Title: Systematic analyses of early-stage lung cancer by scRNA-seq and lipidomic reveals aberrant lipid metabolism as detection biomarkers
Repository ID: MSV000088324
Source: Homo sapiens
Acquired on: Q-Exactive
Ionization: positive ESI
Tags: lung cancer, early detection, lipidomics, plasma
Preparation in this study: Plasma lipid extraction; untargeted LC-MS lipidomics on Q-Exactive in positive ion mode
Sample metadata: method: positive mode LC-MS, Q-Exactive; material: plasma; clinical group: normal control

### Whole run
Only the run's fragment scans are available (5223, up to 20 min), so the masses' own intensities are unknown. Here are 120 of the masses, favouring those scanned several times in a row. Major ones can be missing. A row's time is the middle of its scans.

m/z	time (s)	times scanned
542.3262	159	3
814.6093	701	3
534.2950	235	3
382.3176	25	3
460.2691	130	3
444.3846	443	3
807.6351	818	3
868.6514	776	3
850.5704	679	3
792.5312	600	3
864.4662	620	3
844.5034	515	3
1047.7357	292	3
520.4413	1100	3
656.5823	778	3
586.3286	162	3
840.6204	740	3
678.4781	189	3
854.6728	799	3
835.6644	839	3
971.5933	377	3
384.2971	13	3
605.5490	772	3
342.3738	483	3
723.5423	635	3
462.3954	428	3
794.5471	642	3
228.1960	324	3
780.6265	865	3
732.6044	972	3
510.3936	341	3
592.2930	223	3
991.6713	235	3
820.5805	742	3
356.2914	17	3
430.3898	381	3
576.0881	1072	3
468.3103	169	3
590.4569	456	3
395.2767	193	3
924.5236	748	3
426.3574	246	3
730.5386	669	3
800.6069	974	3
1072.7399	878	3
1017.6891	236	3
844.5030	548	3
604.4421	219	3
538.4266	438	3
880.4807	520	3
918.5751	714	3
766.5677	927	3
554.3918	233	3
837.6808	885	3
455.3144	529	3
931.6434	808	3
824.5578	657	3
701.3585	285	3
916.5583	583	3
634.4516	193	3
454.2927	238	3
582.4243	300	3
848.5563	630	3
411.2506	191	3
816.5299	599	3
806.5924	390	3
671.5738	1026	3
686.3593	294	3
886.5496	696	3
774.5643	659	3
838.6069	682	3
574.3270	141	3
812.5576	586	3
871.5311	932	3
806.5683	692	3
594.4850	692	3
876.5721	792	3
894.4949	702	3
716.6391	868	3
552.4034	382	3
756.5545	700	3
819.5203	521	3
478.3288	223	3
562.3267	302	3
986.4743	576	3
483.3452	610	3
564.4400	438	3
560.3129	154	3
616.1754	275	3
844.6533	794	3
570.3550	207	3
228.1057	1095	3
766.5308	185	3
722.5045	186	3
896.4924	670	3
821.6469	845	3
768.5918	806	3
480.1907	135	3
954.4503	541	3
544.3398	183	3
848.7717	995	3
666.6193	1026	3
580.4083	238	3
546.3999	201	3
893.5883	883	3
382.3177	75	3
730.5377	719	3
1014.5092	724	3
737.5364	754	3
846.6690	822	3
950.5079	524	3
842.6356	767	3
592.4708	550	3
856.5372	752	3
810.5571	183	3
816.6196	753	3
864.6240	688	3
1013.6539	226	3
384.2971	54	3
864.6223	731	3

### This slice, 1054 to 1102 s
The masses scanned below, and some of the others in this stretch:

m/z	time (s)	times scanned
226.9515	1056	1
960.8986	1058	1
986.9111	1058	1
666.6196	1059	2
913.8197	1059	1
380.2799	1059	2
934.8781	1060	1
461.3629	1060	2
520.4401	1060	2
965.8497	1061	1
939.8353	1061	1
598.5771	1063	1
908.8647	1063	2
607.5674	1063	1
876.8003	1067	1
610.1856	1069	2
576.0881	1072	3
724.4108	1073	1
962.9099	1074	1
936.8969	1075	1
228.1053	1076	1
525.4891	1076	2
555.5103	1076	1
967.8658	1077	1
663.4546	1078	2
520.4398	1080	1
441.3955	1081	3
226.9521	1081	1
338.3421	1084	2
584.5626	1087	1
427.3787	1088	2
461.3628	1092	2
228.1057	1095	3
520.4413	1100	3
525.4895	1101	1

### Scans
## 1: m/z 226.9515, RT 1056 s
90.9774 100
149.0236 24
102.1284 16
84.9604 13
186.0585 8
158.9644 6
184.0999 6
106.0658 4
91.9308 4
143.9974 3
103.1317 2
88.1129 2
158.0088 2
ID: Likely salt cluster ion. Confidence 0.97.

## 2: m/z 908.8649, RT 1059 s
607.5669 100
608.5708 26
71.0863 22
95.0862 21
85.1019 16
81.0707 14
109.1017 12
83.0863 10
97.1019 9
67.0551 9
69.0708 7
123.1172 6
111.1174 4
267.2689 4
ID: triacylglycerol; TG 54:0; C57H110O6; [M+NH4]+.
Peak assignments: 67.0551 C5H7+; 69.0708 C5H9+; 71.0863 C5H11+; 81.0707 C6H9+; 83.0863 C6H11+; 85.1019 C6H13+; 95.0862 C7H11+; 97.1019 C7H13+; 109.1017 C8H13+; 123.1172 C9H15+; 607.5669 C39H75O4+

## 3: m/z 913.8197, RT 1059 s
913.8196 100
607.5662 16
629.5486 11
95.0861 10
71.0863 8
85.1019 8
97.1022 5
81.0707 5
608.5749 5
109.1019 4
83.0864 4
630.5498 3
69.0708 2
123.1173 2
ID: Appears at about the same time as scan 2, and together they fit one molecule, C57H110O6, as [M+NH4]+ there and [M+Na]+ here. That would make the ion C57H110NaO6+.
Peak assignments: 69.0708 C5H9+; 71.0863 C5H11+; 81.0707 C6H9+; 83.0864 C6H11+; 85.1019 C6H13+; 95.0861 C7H11+; 97.1022 C7H13+; 109.1019 C8H13+; 123.1173 C9H15+; 629.5486 C39H74NaO4+; 913.8196 C57H110NaO6+ (precursor)

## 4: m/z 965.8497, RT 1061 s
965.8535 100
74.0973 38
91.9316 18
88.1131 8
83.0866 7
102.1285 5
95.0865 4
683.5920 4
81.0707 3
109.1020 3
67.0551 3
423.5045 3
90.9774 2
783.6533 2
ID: Ion formula C61H114NaO6+; adduct and structure open. This ion alone may not settle the call.

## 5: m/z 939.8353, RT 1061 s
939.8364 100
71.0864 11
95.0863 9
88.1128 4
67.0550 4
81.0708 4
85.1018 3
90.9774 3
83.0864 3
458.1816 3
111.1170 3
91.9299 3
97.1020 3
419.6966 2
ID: A weak lead: HexCer 50:2;O2, C56H107NO8, [M+NH4]+. This scan alone may not settle the call. Confidence 0.67.
Peak assignments: 67.0550 C5H7+; 71.0864 C5H11+; 81.0708 C6H9+; 83.0864 C6H11+; 85.1018 C6H13+; 88.1128 C5H14N+; 95.0863 C7H11+; 97.1020 C7H13+; 111.1170 C8H15+; 939.8364 C56H111N2O8+ (precursor)

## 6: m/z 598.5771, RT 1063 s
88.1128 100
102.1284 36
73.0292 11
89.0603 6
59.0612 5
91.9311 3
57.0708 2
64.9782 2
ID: Best ion formula, uncertain: C37H76NO4+. Confidence 0.62.
Peak assignments: 73.0292 C3H5O2+

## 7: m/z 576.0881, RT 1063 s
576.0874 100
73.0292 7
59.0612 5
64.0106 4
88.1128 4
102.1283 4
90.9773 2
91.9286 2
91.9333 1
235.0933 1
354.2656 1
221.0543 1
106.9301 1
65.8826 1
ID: Small ions: 102.1283 C6H16N+, 88.1128 C5H14N+, 73.0292 C3H5O2+, 59.0612 C2H7N2+.

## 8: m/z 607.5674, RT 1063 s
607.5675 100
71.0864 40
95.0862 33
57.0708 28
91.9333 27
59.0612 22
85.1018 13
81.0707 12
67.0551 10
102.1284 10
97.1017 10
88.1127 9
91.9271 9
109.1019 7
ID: Likely formula C39H76O5 ([M+H-H2O]+, ion C39H75O4+). Confidence 0.83.
Peak assignments: 57.0708 C4H9+; 67.0551 C5H7+; 71.0864 C5H11+; 81.0707 C6H9+; 85.1018 C6H13+; 95.0862 C7H11+; 97.1017 C7H13+; 109.1019 C8H13+; 607.5675 C39H75O4+ (precursor)

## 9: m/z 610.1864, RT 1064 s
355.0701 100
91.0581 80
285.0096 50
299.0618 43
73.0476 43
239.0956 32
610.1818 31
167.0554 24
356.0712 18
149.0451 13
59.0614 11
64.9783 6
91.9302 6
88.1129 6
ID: Likely siloxane background ion. Confidence 0.95.

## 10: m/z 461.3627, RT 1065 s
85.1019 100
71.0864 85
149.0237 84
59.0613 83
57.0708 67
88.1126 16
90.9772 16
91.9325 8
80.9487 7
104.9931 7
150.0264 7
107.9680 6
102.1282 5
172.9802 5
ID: [M+H]+ of C29H48O4; a weak lead is 2-O-(8-methylnonyl) 1-O-undecyl benzene-1,2-dicarboxylate, CCCCCCCCCCCOC(=O)c1ccccc1C(=O)OCCCCCCCC(C)C or something close to it. This scan alone may not settle the call. Confidence 0.51.
Peak assignments: 57.0708 C4H9+; 71.0864 C5H11+; 85.1019 C6H13+; 149.0237 C8H5O3+

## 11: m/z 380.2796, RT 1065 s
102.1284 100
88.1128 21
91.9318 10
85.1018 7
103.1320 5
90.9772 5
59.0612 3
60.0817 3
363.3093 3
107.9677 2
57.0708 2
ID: Tentative formulas, best first: C22H38NO4+, score 0.56. If C22H38NO4+: assigned product ions: 102.1284 C6H16N+, 88.1128 C5H14N+, 85.1018 C6H13+.

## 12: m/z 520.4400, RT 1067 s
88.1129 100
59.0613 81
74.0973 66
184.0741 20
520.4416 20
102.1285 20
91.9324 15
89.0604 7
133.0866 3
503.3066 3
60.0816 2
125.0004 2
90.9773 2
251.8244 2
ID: Small ions: 102.1285 C6H16N+, 89.0604 C4H9O2+, 88.1129 C5H14N+, 74.0973 C4H12N+, 59.0613 C2H7N2+.

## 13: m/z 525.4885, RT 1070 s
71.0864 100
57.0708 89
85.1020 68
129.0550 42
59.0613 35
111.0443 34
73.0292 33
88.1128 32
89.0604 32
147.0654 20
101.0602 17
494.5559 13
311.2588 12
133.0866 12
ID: Best ion formula, uncertain: C33H65O4+. This scan alone may not settle the call. Confidence 0.76.
Peak assignments: 57.0708 C4H9+; 71.0864 C5H11+; 73.0292 C3H5O2+; 85.1020 C6H13+; 101.0602 C5H9O2+; 111.0443 C6H7O2+; 129.0550 C6H9O3+; 147.0654 C6H11O4+; 311.2588 C19H35O3+

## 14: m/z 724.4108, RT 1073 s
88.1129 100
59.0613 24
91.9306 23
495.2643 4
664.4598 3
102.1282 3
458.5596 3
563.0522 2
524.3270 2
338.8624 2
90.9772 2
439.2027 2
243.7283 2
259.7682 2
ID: Small ions: 88.1129 C5H14N+, 59.0613 C2H7N2+.

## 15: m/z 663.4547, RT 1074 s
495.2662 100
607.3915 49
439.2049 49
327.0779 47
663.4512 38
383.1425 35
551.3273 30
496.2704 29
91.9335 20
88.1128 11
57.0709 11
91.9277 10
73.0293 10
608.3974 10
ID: [M+H]+ of C42H63O4P; probably Tris(2,4-di-tert-butylphenyl)phosphate, CC(C)(C)c1ccc(OP(=O)(Oc2ccc(C(C)(C)C)cc2C(C)(C)C)Oc2ccc(C(C)(C)C)cc2C(C)(C)C)c(C(C)(C)C)c1 or a near isomer. Confidence 0.75.
Chance of each structure for C42H63O4P [M+H]+: Tris(2,4-di-tert-butylphenyl)phosphate, CC(C)(C)c1ccc(OP(=O)(Oc2ccc(C(C)(C)C)cc2C(C)(C)C)Oc2ccc(C(C)(C)C)cc2C(C)(C)C)c(C(C)(C)C)c1, p=0.43; none of these, p=0.57
Peak assignments: 57.0709 C4H9+; 327.0779 C18H16O4P+; 383.1425 C22H24O4P+; 439.2049 C26H32O4P+; 495.2662 C30H40O4P+; 551.3273 C34H48O4P+; 607.3915 C38H56O4P+ (C4H8 lost); 663.4512 C42H64O4P+ (precursor)

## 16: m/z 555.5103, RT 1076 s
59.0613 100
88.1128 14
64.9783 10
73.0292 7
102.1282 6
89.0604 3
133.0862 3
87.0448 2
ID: Best ion formula, uncertain: C33H67N2O4+. This ion alone may not settle the call. Confidence 0.59.
Peak assignments: 59.0613 C2H7N2+; 73.0292 C3H5O2+; 88.1128 C5H14N+; 102.1282 C6H16N+

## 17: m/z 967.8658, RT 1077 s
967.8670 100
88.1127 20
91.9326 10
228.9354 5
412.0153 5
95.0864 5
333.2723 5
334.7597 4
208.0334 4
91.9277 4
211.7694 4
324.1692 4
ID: Ion formula C61H116NaO6+; adduct and structure open. This ion alone may not settle the call.

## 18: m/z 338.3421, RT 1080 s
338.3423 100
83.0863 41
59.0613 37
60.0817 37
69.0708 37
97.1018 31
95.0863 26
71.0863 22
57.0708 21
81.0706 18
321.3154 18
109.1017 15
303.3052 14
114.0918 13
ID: Likely formula C22H43NO ([M+H]+, ion C22H44NO+). Confidence 0.80.
Peak assignments: 57.0708 C4H9+; 60.0817 C3H10N+; 69.0708 C5H9+; 71.0863 C5H11+; 81.0706 C6H9+; 83.0863 C6H11+; 95.0863 C7H11+; 97.1018 C7H13+; 109.1017 C8H13+; 114.0918 C6H12NO+; 303.3052 C22H39+ (H2O + NH3 lost); 321.3154 C22H41O+ (NH3 lost); 338.3423 C22H44NO+ (precursor)

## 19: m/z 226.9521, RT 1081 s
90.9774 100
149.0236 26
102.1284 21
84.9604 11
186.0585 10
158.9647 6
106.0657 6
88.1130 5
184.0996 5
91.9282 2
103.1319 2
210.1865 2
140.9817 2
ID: Likely salt cluster ion. Confidence 0.97.

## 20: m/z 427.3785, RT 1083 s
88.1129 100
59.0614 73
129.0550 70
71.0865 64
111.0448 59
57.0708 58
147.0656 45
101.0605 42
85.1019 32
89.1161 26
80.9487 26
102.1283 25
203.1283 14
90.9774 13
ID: Best ion formula, uncertain: C26H51O4+. This scan alone may not settle the call. Confidence 0.86.
Chance of each structure for C26H50O4 [M+H]+: bis(8-methylnonyl) hexanedioate, CC(C)CCCCCCCOC(=O)CCCCC(=O)OCCCCCCCC(C)C, p=0.10; didecyl hexanedioate, CCCCCCCCCCOC(=O)CCCCC(=O)OCCCCCCCCCC, p=0.04; bis(2-propylheptyl) hexanedioate, CCCCCC(CCC)COC(=O)CCCCC(=O)OCC(CCC)CCCCC, p=0.03; none of these, p=0.83
Peak assignments: 57.0708 C4H9+; 71.0865 C5H11+; 85.1019 C6H13+; 101.0605 C5H9O2+; 111.0448 C6H7O2+; 129.0550 C6H9O3+; 147.0656 C6H11O4+; 203.1283 C10H19O4+

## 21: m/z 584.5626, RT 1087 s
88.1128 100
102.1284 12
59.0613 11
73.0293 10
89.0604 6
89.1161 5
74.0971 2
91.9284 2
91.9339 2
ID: Small ions: 102.1284 C6H16N+, 89.0604 C4H9O2+, 88.1128 C5H14N+, 73.0293 C3H5O2+. Tentative formulas, best first: C36H74NO4+, score 0.61.

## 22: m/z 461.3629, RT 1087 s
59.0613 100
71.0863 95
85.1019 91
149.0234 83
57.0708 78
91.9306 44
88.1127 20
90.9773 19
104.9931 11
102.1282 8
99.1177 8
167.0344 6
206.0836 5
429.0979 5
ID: Ion formula C29H49O4+; adduct and structure open. This scan alone may not settle the call. Confidence 0.94.
Peak assignments: 57.0708 C4H9+; 71.0863 C5H11+; 85.1019 C6H13+; 99.1177 C7H15+; 149.0234 C8H5O3+; 167.0344 C8H7O4+

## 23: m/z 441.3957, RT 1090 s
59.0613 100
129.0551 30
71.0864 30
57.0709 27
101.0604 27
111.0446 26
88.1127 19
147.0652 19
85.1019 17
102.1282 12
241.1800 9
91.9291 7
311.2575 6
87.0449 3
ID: Likely formula C27H52O4 ([M+H]+, ion C27H53O4+). Confidence 0.90. Likely class: Fatty Acyls.
Chance of each structure for C27H52O4 [M+H]+: CCCCCCCCCCCCCOC(=O)CCCCC(=O)OCCCCCCCC (in silico), p=0.14; none of these, p=0.86
Peak assignments: 57.0709 C4H9+; 71.0864 C5H11+; 85.1019 C6H13+; 101.0604 C5H9O2+; 111.0446 C6H7O2+; 129.0551 C6H9O3+; 147.0652 C6H11O4+; 241.1800 C14H25O3+; 311.2575 C19H35O3+

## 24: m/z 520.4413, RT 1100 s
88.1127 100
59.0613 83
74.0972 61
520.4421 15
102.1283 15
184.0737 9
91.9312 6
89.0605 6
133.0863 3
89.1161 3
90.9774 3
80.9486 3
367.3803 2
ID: Small ions: 102.1283 C6H16N+, 89.0605 C4H9O2+, 88.1127 C5H14N+, 74.0972 C4H12N+, 59.0613 C2H7N2+.

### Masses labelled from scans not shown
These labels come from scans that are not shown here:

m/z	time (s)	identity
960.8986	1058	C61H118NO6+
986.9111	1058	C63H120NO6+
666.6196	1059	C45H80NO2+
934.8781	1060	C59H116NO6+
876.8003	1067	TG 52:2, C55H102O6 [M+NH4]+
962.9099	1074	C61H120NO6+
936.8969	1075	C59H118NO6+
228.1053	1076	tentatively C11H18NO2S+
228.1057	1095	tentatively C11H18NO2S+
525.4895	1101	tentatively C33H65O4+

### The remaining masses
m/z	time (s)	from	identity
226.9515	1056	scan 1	probably a salt cluster ion
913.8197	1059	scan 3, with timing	probably [M+Na]+ of the molecule that gives 908.8647 (TG 54:0)
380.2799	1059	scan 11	unassigned
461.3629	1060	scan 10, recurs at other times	tentatively 2-O-(8-methylnonyl) 1-O-undecyl benzene-1,2-dicarboxylate or an isomer, C29H48O4 [M+H]+, usually a lab contaminant (perhaps background, or a peak's tail)
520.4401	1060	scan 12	unassigned
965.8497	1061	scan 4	probably C61H114NaO6+
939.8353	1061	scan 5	tentatively HexCer 50:2;O2, C56H107NO8 [M+NH4]+
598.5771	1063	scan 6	tentatively C37H76NO4+
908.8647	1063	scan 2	TG 54:0, C57H110O6 [M+NH4]+
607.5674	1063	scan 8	probably C39H76O5 [M+H-H2O]+
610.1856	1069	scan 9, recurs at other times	probably a siloxane background ion (perhaps background, or a peak's tail)
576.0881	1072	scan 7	unassigned
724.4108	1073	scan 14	unassigned
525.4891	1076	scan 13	tentatively C33H65O4+
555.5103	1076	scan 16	tentatively C33H67N2O4+
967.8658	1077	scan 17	probably C61H116NaO6+
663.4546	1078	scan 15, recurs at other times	likely Tris(2,4-di-tert-butylphenyl)phosphate or an isomer, C42H63O4P [M+H]+, usually a lab contaminant (perhaps background, or a peak's tail)
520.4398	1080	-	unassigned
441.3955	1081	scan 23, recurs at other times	probably C27H52O4 [M+H]+ (perhaps background, or a peak's tail)
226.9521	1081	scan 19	probably a salt cluster ion
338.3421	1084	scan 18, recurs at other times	probably C22H43NO [M+H]+ (perhaps background, or a peak's tail)
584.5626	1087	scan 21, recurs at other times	unassigned (perhaps background, or a peak's tail)
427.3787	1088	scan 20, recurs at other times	tentatively C26H51O4+ (perhaps background, or a peak's tail)
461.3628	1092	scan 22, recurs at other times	probably C29H49O4+ (perhaps background, or a peak's tail)
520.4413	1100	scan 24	unassigned

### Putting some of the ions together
- At 1063 s, 2 masses probably come from one molecule, TG 54:0 (C57H110O6): 908.8647 [M+NH4]+ and 913.8197 [M+Na]+.